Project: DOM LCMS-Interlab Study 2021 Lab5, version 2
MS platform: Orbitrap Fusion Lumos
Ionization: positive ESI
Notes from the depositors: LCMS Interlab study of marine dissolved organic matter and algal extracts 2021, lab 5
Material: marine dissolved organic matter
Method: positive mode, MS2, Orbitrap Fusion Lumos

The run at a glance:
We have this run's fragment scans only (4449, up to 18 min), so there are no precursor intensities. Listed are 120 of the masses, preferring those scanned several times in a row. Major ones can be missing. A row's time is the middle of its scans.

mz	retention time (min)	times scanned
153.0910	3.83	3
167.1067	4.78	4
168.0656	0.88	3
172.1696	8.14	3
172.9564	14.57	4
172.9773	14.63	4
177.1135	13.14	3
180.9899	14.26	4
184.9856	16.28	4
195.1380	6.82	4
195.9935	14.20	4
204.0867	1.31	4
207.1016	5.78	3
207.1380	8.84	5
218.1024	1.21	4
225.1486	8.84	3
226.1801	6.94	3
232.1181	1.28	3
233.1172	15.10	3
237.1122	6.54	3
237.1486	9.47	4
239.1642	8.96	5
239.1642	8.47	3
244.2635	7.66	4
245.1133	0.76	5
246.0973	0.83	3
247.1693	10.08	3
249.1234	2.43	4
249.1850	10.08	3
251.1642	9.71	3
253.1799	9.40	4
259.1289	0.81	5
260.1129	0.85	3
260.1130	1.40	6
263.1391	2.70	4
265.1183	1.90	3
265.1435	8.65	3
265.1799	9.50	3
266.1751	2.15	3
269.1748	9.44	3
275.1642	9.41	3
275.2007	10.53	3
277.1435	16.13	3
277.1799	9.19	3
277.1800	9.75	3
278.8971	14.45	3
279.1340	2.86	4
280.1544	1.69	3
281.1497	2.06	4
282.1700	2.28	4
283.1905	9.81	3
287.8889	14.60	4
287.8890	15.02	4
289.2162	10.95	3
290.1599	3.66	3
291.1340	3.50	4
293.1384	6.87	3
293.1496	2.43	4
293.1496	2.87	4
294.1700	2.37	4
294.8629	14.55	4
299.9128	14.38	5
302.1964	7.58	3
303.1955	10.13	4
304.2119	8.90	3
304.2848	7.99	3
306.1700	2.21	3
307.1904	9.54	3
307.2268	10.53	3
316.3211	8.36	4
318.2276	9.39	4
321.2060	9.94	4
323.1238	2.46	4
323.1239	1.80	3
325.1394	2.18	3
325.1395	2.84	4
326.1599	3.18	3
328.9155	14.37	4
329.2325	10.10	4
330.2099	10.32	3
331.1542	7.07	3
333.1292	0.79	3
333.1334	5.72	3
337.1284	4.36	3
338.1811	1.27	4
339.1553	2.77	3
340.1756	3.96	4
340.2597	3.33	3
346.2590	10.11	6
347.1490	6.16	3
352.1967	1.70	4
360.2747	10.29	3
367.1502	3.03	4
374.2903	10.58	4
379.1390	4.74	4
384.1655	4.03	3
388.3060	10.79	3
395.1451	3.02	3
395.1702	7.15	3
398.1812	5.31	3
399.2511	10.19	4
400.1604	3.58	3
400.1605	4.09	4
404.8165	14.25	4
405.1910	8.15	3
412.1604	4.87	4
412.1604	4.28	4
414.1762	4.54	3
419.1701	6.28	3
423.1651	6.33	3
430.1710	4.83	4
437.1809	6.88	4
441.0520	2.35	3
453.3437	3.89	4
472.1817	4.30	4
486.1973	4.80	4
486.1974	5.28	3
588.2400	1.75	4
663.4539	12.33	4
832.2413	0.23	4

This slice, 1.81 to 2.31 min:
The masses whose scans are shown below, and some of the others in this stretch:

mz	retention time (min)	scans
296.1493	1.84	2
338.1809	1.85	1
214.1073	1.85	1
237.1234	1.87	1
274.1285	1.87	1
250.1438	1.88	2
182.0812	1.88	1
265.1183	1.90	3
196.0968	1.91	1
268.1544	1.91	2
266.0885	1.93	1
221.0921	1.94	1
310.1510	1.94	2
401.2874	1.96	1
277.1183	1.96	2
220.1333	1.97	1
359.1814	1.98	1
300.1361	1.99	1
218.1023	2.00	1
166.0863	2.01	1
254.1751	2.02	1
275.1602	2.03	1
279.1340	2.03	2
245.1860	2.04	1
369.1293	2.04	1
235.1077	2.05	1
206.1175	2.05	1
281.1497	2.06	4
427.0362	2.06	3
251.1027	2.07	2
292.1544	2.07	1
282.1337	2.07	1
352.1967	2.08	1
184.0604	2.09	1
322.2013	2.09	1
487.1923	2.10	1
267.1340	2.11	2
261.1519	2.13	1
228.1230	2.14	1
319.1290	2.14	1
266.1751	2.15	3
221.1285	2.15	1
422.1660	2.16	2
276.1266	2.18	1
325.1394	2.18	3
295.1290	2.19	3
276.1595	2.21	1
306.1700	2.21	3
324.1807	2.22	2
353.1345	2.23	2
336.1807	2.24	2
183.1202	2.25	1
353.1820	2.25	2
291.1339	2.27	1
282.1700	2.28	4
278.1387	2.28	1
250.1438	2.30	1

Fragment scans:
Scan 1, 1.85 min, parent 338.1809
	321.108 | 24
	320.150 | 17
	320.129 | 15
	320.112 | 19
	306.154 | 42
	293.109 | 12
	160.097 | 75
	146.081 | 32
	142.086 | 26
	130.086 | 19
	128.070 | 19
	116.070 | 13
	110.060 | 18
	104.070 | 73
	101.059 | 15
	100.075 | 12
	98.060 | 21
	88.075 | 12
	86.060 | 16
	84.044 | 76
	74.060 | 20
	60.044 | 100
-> C14H28NO8+; most likely C14H27NO8 as [M+H]+. No structure assigned. Likely class: Organooxygen compounds.

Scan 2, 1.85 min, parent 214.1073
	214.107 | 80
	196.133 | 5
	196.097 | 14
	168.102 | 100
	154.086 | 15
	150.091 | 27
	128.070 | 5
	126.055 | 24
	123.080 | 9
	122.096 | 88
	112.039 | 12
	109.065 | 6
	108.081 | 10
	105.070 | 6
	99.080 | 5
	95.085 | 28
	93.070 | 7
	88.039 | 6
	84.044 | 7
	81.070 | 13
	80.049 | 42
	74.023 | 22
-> [M+H]+ of kainic acid (C10H15NO4); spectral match. C=C(C)C1CNC(C(=O)O)C1CC(=O)O

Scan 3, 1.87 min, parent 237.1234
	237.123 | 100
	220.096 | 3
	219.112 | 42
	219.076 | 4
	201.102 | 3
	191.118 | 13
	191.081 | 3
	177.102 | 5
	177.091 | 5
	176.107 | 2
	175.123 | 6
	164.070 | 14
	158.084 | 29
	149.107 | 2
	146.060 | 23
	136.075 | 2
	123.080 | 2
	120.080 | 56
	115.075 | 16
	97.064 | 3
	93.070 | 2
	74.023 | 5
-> C12H17N2O3+; most likely C12H16N2O3 as [M+H]+. No structure assigned.

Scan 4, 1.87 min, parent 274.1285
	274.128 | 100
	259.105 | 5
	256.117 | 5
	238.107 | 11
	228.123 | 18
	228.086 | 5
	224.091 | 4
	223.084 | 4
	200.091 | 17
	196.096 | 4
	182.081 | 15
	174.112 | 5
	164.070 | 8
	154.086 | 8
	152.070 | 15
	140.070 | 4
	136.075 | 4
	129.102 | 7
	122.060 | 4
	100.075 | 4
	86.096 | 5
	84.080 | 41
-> The ion is C12H20NO6+.

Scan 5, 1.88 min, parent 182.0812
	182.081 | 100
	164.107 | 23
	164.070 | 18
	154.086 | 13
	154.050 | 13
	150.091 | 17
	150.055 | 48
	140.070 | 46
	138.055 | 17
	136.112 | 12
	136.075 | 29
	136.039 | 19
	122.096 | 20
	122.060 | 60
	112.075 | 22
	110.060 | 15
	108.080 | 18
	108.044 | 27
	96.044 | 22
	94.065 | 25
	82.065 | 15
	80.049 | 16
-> The ion is C9H12NO3+.

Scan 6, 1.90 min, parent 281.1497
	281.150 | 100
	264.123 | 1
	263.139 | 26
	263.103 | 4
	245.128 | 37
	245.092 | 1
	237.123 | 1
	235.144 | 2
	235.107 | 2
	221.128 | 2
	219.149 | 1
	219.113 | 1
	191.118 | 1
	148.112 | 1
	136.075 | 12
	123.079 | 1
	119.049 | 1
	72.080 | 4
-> The ion is C14H21N2O4+.

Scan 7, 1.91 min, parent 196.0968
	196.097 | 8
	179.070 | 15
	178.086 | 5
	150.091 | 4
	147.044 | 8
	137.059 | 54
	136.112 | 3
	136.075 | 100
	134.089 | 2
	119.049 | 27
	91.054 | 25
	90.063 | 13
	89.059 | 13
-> C10H13NO3, seen as [M+H]+. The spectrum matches Tyrosine methyl ester, COC(=O)C(N)Cc1ccc(O)cc1 (MSI level 2). Class: Carboxylic acids and derivatives.

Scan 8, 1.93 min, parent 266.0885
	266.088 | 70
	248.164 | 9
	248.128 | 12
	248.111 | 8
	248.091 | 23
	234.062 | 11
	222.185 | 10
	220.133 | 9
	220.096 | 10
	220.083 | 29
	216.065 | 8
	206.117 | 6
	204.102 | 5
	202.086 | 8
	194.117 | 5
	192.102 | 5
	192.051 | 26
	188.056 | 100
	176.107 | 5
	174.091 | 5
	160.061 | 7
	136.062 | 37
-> C10H12N5O4+; most likely C10H11N5O4 as [M+H]+. No structure assigned. Likely class: Carboxylic acids and derivatives.
Structure candidates for C10H11N5O4 [M+H]+, most likely first: COC(=O)CC(Nc1ncnc2nc[nH]c12)C(=O)O (in silico) (0.10); 2-(7H-purin-6-ylamino)pentanedioic acid, O=C(O)CCC(Nc1ncnc2nc[nH]c12)C(=O)O (0.04); none of these (0.86)

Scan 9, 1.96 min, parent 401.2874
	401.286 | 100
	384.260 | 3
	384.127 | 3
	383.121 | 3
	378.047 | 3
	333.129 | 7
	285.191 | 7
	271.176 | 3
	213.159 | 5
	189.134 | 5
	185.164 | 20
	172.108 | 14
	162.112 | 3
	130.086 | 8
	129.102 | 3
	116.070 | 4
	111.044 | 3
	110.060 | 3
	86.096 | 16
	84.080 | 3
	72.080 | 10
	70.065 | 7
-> C18H37N6O4+; most likely C18H36N6O4 as [M+H]+. No structure assigned. Likely class: Polypeptides.

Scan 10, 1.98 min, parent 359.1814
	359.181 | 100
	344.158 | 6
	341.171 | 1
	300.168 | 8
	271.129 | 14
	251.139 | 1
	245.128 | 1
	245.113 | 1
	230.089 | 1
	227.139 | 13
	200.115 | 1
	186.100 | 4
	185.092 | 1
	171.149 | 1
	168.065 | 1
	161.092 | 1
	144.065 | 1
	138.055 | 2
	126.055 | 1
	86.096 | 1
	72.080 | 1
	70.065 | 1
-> C16H27N2O7+; most likely C16H26N2O7 as [M+H]+. No structure assigned.

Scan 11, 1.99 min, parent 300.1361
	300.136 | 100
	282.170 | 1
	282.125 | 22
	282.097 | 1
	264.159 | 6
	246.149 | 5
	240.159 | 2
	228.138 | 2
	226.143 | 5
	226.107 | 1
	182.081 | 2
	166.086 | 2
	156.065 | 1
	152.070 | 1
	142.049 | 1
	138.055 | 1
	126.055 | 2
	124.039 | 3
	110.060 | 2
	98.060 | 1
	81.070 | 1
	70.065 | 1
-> The ion is C15H23ClNO3+.

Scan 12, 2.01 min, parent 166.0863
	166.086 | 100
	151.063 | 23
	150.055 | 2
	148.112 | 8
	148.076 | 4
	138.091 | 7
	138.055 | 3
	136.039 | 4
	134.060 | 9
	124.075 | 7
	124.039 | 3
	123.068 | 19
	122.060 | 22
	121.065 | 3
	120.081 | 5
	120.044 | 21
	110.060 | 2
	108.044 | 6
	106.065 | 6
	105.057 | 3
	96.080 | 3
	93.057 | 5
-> The ion is C9H12NO2+.

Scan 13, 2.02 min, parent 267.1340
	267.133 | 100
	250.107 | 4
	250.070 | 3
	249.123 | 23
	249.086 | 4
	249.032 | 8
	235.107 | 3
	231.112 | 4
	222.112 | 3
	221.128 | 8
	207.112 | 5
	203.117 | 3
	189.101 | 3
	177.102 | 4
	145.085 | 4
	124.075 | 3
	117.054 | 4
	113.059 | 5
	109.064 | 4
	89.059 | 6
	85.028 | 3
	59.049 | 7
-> Ion formula probably C13H19N2O4+.
Structure candidates for C13H18N2O4 [M+H]+, most likely first: COc1cc(OC)nc(C2CCCCC2C(=O)O)n1 (0.04); jenamidine B, CC(=CC(C)O)C1=CC(=O)N2CCCC(=O)C2(O)N1 (0.04); OCC1ON=C2C1CCC21CCC2C1=NOC2CO (0.04); none of these (0.88)

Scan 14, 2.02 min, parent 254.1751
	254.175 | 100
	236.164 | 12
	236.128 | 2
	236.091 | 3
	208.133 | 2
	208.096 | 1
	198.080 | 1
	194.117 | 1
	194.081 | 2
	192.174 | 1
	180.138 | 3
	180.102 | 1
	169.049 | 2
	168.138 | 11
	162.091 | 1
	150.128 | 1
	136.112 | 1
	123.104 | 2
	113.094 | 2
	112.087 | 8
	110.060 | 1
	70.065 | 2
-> The ion is C14H24NO3+.

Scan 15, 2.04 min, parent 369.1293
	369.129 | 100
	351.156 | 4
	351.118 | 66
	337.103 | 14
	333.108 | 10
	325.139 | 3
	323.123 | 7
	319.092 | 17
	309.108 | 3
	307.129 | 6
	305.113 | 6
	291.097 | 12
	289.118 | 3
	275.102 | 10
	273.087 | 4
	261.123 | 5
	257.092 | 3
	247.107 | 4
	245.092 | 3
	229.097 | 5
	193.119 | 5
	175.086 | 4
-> C16H21N2O8+; most likely C16H20N2O8 as [M+H]+. No structure assigned.

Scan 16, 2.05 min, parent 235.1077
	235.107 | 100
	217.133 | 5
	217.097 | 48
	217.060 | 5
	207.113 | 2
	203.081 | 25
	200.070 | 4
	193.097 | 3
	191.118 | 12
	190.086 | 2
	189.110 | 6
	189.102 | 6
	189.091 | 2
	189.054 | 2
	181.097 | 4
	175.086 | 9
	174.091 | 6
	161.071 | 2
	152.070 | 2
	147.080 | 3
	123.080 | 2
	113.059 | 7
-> The ion is C12H15N2O3+.

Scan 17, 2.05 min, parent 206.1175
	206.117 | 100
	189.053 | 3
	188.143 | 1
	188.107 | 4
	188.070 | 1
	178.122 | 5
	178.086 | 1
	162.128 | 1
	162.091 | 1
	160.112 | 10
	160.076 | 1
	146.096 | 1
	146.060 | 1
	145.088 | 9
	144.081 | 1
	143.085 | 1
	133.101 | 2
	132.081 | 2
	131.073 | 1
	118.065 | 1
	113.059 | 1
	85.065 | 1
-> The ion is C12H16NO2+.

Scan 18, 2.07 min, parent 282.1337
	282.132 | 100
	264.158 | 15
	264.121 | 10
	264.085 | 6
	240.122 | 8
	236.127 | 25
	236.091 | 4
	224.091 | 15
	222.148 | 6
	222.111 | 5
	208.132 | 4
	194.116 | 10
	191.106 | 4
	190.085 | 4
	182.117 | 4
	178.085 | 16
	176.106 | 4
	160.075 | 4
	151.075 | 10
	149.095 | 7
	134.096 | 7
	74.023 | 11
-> C14H20NO5+; most likely C14H19NO5 as [M+H]+. No structure assigned.
Structure candidates for C14H19NO5 [M+H]+, most likely first: CC(=O)C=CC=C(C)C1CNC(C(=O)O)C1CC(=O)O (in silico) (0.22); none of these (0.78)

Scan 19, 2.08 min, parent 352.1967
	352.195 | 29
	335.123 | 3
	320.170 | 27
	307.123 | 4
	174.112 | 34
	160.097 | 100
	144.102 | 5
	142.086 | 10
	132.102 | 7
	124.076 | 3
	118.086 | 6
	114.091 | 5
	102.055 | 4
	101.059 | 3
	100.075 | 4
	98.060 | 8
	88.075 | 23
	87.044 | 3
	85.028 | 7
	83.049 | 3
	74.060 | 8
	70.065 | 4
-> The ion is C15H30NO8+. Likely class: Organooxygen compounds.

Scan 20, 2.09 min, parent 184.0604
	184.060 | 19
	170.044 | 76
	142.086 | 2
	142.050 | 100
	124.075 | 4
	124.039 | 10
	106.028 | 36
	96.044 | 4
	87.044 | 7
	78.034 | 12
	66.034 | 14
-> The ion is C8H10NO4+. Likely class: Pyridines and derivatives.

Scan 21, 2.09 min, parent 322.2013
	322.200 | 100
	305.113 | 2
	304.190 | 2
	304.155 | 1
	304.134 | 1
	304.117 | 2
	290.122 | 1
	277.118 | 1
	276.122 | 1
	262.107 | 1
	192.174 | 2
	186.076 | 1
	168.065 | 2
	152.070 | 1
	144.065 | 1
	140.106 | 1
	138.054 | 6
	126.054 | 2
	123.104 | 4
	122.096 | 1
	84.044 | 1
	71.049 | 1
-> The ion is C18H28NO4+.

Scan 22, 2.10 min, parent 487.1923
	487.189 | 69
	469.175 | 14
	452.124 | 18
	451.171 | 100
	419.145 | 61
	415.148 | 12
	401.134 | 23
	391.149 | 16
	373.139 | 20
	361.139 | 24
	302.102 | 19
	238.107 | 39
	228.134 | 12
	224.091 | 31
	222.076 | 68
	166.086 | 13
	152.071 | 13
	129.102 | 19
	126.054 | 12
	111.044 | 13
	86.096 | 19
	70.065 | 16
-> Formula candidates: C21H31N2O11+ 0.69. Neutral losses: 2 H2O to 451.171. By mass alone: 166.086 C9H12NO2+, 152.071 C8H10NO2+, 129.102 C6H13N2O+, 86.096 C5H12N+, 70.065 C4H8N+. Commonly read as 86.096 (leucine or isoleucine immonium), 70.065 (proline immonium), though other structures fit.

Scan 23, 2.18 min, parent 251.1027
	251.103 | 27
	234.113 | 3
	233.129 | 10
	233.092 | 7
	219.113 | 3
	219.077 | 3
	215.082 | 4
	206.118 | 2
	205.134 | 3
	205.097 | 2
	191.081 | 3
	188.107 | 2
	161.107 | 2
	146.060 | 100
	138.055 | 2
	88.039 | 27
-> C12H15N2O4+; most likely C12H14N2O4 as [M+H]+. No structure assigned.
Structure candidates for C12H14N2O4 [M+H]+, most likely first: COC(=O)C(N)CC1(O)C(=O)Nc2ccccc21 (in silico) (0.10); none of these (0.90)

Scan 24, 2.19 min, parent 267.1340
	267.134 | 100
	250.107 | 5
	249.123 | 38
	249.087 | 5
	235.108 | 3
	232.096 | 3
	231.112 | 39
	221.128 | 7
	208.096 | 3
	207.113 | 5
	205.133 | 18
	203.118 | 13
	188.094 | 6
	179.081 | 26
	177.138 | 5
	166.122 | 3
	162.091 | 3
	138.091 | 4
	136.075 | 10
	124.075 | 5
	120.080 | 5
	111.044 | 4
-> C13H19N2O4+; most likely C13H18N2O4 as [M+H]+. No structure assigned.

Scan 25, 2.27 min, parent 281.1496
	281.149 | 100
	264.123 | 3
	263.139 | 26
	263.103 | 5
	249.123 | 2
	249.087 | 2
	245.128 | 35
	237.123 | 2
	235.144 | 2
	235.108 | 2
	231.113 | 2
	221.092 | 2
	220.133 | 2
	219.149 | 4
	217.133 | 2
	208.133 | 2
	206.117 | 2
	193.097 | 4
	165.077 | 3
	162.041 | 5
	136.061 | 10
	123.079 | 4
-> Ion formula probably C14H21N2O4+.

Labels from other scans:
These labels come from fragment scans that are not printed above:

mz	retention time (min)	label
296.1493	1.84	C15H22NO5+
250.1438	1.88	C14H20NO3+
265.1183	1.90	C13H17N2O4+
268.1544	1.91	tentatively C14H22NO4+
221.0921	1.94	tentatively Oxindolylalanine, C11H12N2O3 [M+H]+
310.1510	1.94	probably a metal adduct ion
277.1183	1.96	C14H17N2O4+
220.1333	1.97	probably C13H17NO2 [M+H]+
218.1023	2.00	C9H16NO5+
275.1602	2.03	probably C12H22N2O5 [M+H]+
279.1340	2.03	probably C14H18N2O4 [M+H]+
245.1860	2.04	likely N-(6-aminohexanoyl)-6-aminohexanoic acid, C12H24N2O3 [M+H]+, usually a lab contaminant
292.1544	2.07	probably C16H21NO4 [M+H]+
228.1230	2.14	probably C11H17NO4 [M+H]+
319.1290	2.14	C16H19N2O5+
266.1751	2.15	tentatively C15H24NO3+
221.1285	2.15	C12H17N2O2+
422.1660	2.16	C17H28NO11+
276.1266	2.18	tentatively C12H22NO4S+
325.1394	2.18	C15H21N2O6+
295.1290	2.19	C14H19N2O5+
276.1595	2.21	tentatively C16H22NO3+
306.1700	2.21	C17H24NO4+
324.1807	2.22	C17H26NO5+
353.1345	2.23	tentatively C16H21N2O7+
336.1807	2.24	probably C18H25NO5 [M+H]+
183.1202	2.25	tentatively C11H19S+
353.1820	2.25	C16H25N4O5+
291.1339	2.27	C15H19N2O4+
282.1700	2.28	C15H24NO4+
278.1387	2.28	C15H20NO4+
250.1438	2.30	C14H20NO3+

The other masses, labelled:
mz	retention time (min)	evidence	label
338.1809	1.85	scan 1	probably C14H27NO8 [M+H]+
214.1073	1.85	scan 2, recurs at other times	putatively kainic acid, C10H15NO4 [M+H]+ (perhaps background, or a peak's tail)
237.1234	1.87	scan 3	probably C12H16N2O3 [M+H]+
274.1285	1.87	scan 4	C12H20NO6+
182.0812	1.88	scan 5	C9H12NO3+
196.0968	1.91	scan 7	putatively Tyrosine methyl ester, C10H13NO3 [M+H]+
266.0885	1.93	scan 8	probably C10H11N5O4 [M+H]+
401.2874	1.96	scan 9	probably C18H36N6O4 [M+H]+
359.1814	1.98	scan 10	probably C16H26N2O7 [M+H]+
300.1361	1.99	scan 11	C15H23ClNO3+
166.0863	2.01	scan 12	C9H12NO2+
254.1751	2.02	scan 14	C14H24NO3+
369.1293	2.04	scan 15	probably C16H20N2O8 [M+H]+
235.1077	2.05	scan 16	C12H15N2O3+
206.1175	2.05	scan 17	C12H16NO2+
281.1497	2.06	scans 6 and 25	C14H21N2O4+
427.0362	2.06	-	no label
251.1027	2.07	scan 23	probably C12H14N2O4 [M+H]+
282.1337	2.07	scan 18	probably C14H19NO5 [M+H]+
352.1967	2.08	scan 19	C15H30NO8+
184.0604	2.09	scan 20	C8H10NO4+
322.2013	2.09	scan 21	C18H28NO4+
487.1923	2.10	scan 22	no label
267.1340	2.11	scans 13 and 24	probably C13H18N2O4 [M+H]+
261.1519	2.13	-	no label